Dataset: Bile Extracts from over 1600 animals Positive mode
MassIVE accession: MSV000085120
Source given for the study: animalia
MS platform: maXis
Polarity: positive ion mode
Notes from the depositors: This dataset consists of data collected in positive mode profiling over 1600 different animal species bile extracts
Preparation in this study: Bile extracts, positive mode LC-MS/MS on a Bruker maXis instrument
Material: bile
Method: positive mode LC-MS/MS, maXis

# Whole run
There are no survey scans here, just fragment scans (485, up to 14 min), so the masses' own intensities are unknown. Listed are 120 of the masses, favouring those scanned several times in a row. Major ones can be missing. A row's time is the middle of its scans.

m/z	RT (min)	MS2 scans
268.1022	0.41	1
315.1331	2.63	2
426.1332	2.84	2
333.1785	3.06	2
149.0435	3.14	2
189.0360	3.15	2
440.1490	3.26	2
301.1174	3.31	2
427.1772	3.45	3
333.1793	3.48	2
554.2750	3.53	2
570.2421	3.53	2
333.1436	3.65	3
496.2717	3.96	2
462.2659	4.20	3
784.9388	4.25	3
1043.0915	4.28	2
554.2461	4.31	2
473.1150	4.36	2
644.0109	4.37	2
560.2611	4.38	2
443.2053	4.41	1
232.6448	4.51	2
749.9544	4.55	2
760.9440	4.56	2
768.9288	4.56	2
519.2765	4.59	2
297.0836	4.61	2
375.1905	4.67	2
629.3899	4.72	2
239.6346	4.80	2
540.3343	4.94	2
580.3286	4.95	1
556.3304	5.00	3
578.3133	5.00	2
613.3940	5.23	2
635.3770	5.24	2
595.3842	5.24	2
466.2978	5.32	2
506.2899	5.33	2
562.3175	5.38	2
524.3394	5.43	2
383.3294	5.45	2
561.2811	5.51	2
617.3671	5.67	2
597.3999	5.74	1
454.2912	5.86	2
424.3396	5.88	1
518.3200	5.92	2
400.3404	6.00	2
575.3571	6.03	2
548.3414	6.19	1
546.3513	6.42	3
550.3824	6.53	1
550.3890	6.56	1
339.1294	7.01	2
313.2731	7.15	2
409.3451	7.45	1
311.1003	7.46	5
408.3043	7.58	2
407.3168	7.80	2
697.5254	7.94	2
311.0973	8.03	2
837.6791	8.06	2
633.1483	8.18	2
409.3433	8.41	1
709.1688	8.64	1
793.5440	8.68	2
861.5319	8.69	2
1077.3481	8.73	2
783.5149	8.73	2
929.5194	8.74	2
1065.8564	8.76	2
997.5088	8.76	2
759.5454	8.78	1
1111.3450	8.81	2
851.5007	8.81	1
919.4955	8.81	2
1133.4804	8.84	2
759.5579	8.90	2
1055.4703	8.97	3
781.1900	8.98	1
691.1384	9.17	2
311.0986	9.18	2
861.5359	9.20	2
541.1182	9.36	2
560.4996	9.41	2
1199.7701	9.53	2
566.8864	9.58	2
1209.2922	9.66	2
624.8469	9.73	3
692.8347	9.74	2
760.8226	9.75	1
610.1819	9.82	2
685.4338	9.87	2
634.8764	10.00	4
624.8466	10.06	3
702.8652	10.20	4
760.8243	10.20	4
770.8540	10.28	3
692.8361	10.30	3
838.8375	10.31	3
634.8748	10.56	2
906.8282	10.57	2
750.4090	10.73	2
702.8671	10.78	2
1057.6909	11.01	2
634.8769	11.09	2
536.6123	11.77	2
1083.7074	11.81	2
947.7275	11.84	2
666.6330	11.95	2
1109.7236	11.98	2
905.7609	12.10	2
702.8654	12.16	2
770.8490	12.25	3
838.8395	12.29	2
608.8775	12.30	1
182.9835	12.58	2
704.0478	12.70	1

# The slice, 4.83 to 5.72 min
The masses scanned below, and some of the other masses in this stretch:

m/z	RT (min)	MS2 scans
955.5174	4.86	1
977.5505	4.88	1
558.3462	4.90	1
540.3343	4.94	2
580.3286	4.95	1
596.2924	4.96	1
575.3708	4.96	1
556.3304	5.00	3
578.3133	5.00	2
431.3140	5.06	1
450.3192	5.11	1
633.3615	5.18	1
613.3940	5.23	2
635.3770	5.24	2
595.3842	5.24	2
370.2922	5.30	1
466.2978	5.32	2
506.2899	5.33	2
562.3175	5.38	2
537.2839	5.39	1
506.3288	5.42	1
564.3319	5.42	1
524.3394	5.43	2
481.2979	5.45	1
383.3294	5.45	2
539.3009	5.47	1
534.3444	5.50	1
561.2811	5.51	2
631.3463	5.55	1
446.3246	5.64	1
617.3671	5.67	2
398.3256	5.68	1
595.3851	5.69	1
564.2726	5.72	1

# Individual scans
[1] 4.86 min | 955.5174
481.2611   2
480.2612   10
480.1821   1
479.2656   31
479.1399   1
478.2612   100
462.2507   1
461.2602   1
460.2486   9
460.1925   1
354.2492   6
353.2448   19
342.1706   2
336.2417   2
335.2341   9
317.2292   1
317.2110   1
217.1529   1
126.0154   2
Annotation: Ion C52H79N2O10S2+, likely [2M+H]+ of C26H39NO5S; structure open. Class: Steroids and steroid derivatives. This ion alone may not settle the call.

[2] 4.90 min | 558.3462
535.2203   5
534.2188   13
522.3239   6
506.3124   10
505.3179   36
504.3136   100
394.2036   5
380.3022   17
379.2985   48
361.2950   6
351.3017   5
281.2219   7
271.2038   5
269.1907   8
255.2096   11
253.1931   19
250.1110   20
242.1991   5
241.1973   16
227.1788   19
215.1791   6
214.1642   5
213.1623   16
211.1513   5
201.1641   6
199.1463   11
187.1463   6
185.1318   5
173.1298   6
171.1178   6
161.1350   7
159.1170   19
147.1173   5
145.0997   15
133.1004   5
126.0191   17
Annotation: Mass differences fit 3 H2O to 504.3136. Fragment formulas: 504.3136 C29H46NO4S+, 379.2985 C27H39O+, 250.1110 C10H20NO4S+. [M+H]+ of C29H51NO7S; a weak lead is CC(CCCC(C)C1CCC2C3C(O)CC4CC(O)CCC4(C)C3CC(O)C12C)C(=O)NCCS(=O)(=O)O or something close to it. Class: Steroids and steroid derivatives.
Candidates for C29H51NO7S [M+H]+, with the chance of each:
- CC(CCCC(C)C1CCC2C3C(O)CC4CC(O)CCC4(C)C3CC(O)C12C)C(=O)NCCS(=O)(=O)O 27%
- CC(CCCC(C)C1C(O)CC2C3C(O)CC4CC(O)CCC4(C)C3CCC21C)C(=O)NCCS(=O)(=O)O (in silico) 6%
- CC(CCCC(C)C1CCC2C3C(O)CC4CC(O)CC(O)C4(C)C3CCC12C)C(=O)NCCS(=O)(=O)O 5%
- something else 62%

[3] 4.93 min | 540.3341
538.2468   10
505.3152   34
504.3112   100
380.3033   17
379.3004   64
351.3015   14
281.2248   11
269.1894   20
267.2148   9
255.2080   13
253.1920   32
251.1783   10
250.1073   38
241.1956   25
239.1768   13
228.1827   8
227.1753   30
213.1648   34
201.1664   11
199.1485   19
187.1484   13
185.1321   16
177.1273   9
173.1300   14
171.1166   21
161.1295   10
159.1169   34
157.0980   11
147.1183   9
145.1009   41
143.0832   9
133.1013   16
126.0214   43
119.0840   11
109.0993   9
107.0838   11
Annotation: Comes out with scan 2, and together they fit one molecule, C29H51NO7S, as [M+H]+ there and [M+H-H2O]+ here. So this ion is probably C29H50NO6S+.

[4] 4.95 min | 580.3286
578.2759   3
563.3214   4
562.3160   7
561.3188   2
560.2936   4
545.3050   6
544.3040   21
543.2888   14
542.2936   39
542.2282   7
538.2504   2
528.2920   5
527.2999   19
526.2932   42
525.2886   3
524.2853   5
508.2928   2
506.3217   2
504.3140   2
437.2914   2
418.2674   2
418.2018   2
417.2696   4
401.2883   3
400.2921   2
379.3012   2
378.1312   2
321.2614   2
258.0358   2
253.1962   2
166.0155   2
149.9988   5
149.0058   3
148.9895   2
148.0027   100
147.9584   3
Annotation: Comes out with scan 2, and together they fit one molecule, C29H51NO7S, as [M+H]+ there and [M+Na]+ here. So this ion is probably C29H51NNaO7S+.

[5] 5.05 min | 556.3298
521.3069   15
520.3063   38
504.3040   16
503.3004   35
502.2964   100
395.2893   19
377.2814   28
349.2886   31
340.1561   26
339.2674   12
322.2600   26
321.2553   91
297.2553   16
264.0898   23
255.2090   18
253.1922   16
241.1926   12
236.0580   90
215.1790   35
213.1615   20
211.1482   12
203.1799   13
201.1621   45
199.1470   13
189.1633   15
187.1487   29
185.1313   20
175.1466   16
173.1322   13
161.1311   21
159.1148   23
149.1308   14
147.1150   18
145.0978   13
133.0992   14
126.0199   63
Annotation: Composition C29H50NO7S+; not identified further. Class: Steroids and steroid derivatives.

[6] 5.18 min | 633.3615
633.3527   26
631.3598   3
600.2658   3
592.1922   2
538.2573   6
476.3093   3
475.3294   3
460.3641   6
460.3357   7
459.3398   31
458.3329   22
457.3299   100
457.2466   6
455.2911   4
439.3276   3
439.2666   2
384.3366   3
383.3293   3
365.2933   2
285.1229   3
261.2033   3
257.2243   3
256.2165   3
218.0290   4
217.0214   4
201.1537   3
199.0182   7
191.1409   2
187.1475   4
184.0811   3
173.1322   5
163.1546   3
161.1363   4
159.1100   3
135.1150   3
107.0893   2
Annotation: Mass differences fit C6H8O6 to 457.3299. Ion formula probably C35H53O10+. A better scan would help confirm this.

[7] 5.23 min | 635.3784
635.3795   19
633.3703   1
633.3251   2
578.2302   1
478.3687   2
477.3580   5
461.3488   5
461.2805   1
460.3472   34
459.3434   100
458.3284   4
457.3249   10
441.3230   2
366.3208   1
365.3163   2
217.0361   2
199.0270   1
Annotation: Ion C33H56NaO10+, likely [M+Na]+ of C33H56O10; structure open. Class: Steroids and steroid derivatives.
Candidates for C33H56O10 [M+Na]+, with the chance of each:
- cholestane-3,7,12,25-tetrol-3-glucuronide, CC(CCCC(C)(C)O)C1CCC2C3C(O)CC4CC(OC5OC(C(=O)O)C(O)C(O)C5O)CCC4(C)C3CC(O)C12C 18%
- CC(C)CC(CC(C)C1CCC2C3C(O)CC4CC(O)CCC4(C)C3CC(O)C12C)OC1OC(C(=O)O)C(O)C(O)C1O 3%
- something else 79%

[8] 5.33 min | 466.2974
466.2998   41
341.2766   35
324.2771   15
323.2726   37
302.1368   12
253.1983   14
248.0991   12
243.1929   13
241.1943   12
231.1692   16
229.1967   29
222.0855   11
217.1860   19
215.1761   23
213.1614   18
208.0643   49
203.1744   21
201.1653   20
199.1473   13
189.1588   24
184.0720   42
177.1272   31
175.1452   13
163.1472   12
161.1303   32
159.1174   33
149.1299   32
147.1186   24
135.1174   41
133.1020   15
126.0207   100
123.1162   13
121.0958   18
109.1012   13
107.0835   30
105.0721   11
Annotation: Small ions: 159.1174 C12H15+, 135.1174 C10H15+, 123.1162 C9H15+, 121.0958 C4H13N2O2+, 109.1012 C8H13+. No formula scored well. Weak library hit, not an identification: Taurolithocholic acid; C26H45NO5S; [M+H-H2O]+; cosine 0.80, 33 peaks.

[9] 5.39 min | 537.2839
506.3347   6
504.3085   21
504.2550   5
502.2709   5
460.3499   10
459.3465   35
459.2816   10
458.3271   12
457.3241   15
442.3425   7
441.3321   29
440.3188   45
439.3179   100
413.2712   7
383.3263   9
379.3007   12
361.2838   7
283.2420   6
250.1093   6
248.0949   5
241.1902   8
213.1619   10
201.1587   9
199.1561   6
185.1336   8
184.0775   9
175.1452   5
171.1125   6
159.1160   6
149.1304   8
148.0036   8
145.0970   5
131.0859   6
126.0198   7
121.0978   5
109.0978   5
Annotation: Ion C27H46NaO7S+, likely [M+Na]+ of C27H46O7S; structure open. Class: Steroids and steroid derivatives. A better scan would help confirm this.

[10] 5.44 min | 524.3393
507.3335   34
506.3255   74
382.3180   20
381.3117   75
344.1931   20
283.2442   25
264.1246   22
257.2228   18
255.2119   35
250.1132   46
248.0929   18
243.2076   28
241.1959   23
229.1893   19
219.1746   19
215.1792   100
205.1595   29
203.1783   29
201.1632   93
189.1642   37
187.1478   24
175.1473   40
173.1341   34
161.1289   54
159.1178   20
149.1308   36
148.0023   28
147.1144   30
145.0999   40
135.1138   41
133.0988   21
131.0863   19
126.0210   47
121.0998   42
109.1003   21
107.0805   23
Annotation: Peaks explained: 215.1792 C16H23+, 201.1632 C15H21+. [M+H-H2O]+ of C29H51NO6S; a weak lead is 3alpha,7alpha-dihydroxy-5beta-cholestan-26-oyl taurine, CC(CCCC(C)C1CCC2C3C(O)CC4CC(O)CCC4(C)C3CCC12C)C(=O)NCCS(=O)(=O)O or something close to it. Class: Steroids and steroid derivatives.
Candidates for C29H51NO6S [M+H-H2O]+, with the chance of each:
- 3alpha,7alpha-dihydroxy-5beta-cholestan-26-oyl taurine, CC(CCCC(C)C1CCC2C3C(O)CC4CC(O)CCC4(C)C3CCC12C)C(=O)NCCS(=O)(=O)O 41%
- something else 59%

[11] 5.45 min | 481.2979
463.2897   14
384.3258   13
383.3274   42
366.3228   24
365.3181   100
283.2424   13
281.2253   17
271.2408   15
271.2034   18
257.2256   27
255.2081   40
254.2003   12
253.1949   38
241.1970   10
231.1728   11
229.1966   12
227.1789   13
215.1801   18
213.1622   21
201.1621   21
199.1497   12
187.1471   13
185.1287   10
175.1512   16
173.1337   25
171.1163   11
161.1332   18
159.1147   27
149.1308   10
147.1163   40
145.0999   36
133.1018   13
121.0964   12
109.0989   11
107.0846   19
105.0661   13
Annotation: Ion C27H45O5S+, likely [M+H-2H2O]+ of C27H48O7S; structure open. Class: Steroids and steroid derivatives.

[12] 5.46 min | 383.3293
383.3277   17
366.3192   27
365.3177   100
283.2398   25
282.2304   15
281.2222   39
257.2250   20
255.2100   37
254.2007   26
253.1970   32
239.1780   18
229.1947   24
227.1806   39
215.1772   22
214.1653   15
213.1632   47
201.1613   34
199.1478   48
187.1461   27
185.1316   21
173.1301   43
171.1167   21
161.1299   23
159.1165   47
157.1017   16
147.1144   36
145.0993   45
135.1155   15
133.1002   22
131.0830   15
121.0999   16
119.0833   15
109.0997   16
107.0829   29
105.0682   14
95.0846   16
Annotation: Mass differences fit H2O to 365.3177. Composition C27H43O+; not identified further. A better scan would help confirm this.
Candidates for C27H42O [M+H]+, with the chance of each:
- 7-dehydrodesmosterol, CC(C)=CCCC(C)C1CCC2C3=CC=C4CC(O)CCC4(C)C3CCC21C 23%
- something else 77%

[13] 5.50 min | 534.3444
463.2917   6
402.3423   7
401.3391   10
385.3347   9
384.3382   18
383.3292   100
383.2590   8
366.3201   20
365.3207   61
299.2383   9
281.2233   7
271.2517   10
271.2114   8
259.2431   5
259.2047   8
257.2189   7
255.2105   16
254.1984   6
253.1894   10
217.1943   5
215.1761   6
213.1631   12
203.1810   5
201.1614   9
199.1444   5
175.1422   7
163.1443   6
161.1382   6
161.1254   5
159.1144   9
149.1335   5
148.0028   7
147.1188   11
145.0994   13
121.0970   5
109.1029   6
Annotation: Ion formula probably C27H52NO7S+. A better scan would help confirm this.

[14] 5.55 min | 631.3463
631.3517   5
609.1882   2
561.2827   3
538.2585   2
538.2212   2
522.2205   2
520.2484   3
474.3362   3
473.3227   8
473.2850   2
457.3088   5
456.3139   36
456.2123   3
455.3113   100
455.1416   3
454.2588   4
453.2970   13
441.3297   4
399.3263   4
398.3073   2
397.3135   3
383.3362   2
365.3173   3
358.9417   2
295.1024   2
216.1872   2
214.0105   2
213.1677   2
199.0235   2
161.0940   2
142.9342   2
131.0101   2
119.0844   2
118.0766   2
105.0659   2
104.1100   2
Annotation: Ion formula probably C33H52NaO10+. A better scan would help confirm this.

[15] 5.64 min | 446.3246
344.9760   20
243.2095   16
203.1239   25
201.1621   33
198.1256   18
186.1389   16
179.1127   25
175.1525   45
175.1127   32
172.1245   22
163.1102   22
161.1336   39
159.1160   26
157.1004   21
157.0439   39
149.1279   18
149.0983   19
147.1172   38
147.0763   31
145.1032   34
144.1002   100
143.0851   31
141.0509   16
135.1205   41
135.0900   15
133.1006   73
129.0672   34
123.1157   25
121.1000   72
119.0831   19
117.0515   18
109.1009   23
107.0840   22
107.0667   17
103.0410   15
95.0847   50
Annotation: Small ions: 159.1160 C12H15+, 147.1172 C11H15+, 143.0851 C11H11+, 133.1006 C10H13+, 95.0847 C7H11+. No formula scored well. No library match.

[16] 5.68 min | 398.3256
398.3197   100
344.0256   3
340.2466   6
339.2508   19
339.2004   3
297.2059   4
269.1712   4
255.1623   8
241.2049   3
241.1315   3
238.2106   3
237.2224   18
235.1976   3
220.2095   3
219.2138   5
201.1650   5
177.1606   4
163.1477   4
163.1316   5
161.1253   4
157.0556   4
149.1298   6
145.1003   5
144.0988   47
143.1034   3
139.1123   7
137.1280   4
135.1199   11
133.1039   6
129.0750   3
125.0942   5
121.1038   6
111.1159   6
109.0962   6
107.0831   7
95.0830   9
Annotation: Mass differences fit C3H9N to 339.2508. Small ions: 163.1477 C12H19+, 163.1316 C8H19O3+, 139.1123 C9H15O+, 111.1159 C8H15+. No formula scored well. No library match.

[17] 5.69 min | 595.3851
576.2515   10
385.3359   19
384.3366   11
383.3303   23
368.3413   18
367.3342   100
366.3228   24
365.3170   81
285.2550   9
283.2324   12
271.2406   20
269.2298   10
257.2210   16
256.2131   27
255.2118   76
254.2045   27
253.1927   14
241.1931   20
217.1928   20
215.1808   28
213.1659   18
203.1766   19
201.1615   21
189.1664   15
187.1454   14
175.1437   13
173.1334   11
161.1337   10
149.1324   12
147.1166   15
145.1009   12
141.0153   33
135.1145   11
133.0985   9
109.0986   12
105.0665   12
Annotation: Ion formula probably C33H55O9+. A better scan would help confirm this.

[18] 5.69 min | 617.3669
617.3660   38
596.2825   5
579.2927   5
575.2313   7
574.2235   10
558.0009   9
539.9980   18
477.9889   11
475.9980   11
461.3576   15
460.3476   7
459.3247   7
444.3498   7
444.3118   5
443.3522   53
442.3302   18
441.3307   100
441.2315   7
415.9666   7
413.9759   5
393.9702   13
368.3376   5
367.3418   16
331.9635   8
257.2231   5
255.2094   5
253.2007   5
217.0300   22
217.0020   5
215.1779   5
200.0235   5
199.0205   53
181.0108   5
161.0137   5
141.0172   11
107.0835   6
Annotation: Ion C33H54NaO9+, likely [M+Na]+ of C33H54O9; structure open. Class: Steroids and steroid derivatives. A better scan would help confirm this.

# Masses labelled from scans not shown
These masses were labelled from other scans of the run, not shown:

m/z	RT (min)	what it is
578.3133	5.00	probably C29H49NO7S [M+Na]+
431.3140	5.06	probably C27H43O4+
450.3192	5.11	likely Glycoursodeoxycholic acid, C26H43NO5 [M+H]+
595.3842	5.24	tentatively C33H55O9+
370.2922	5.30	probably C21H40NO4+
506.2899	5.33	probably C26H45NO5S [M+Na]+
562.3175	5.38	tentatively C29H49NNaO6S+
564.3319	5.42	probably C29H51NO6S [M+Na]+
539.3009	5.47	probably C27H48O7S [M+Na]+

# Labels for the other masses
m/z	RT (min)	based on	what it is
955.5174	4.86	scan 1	probably C26H39NO5S [2M+H]+
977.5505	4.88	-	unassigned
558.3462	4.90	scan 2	tentatively CC(CCCC(C)C1CCC2C3C(O)CC4CC(O)CCC4(C)C3CC(O)C12C)C(=O)NCCS(=O)(=O)O or an isomer, C29H51NO7S [M+H]+
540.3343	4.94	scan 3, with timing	probably [M+H-H2O]+ of the molecule that gives 558.3462 (C29H51NO7S)
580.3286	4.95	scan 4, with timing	probably [M+Na]+ of the molecule that gives 558.3462 (C29H51NO7S)
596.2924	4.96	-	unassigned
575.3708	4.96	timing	probably [M+NH4]+ of the molecule that gives 558.3462 (C29H51NO7S)
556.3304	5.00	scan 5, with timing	probably [M+H]+ of the molecule that gives 578.3133 (C29H49NO7S)
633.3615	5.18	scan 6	tentatively C35H53O10+
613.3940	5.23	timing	probably [M+H]+ of the molecule that gives 635.3770 (C33H56O10)
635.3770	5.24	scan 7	probably C33H56O10 [M+Na]+
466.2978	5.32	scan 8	unassigned
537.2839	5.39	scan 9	probably C27H46O7S [M+Na]+
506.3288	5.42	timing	probably [M+H-2H2O]+ of the molecule that gives 524.3394 (C29H51NO6S)
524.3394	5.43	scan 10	tentatively 3alpha,7alpha-dihydroxy-5beta-cholestan-26-oyl taurine or an isomer, C29H51NO6S [M+H-H2O]+
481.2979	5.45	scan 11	probably C27H48O7S [M+H-2H2O]+
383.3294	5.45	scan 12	probably C27H43O+
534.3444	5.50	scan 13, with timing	probably [M+NH4]+ of the molecule that gives 539.3009 (C27H48O7S)
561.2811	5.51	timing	probably [M+2Na-H]+ of the molecule that gives 539.3009 (C27H48O7S)
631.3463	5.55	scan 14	tentatively C33H52NaO10+
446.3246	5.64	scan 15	unassigned
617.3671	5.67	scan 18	probably C33H54O9 [M+Na]+
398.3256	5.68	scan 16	unassigned
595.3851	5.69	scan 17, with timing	probably [M+H]+ of the molecule that gives 617.3671 (C33H54O9)
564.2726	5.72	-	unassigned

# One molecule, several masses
- At 4.90 min, 4 masses probably come from one molecule, tentatively CC(CCCC(C)C1CCC2C3C(O)CC4CC(O)CCC4(C)C3CC(O)C12C)C(=O)NCCS(=O)(=O)O or an isomer (C29H51NO7S): 558.3462 [M+H]+, 580.3286 [M+Na]+, 575.3708 [M+NH4]+ and 540.3343 [M+H-H2O]+.
- At 5.00 min, 2 masses probably come from one molecule, C29H49NO7S: 578.3133 [M+Na]+ and 556.3304 [M+H]+.
- At 5.24 min, 2 masses probably come from one molecule, C33H56O10: 635.3770 [M+Na]+ and 613.3940 [M+H]+.
- At 5.43 min, 2 masses probably come from one molecule, tentatively 3alpha,7alpha-dihydroxy-5beta-cholestan-26-oyl taurine or an isomer (C29H51NO6S): 524.3394 [M+H-H2O]+ and 506.3288 [M+H-2H2O]+.
- At 5.47 min, 3 masses probably come from one molecule, C27H48O7S: 539.3009 [M+Na]+, 534.3444 [M+NH4]+ and 561.2811 [M+2Na-H]+.
- At 5.67 min, 2 masses probably come from one molecule, C33H54O9: 617.3671 [M+Na]+ and 595.3851 [M+H]+.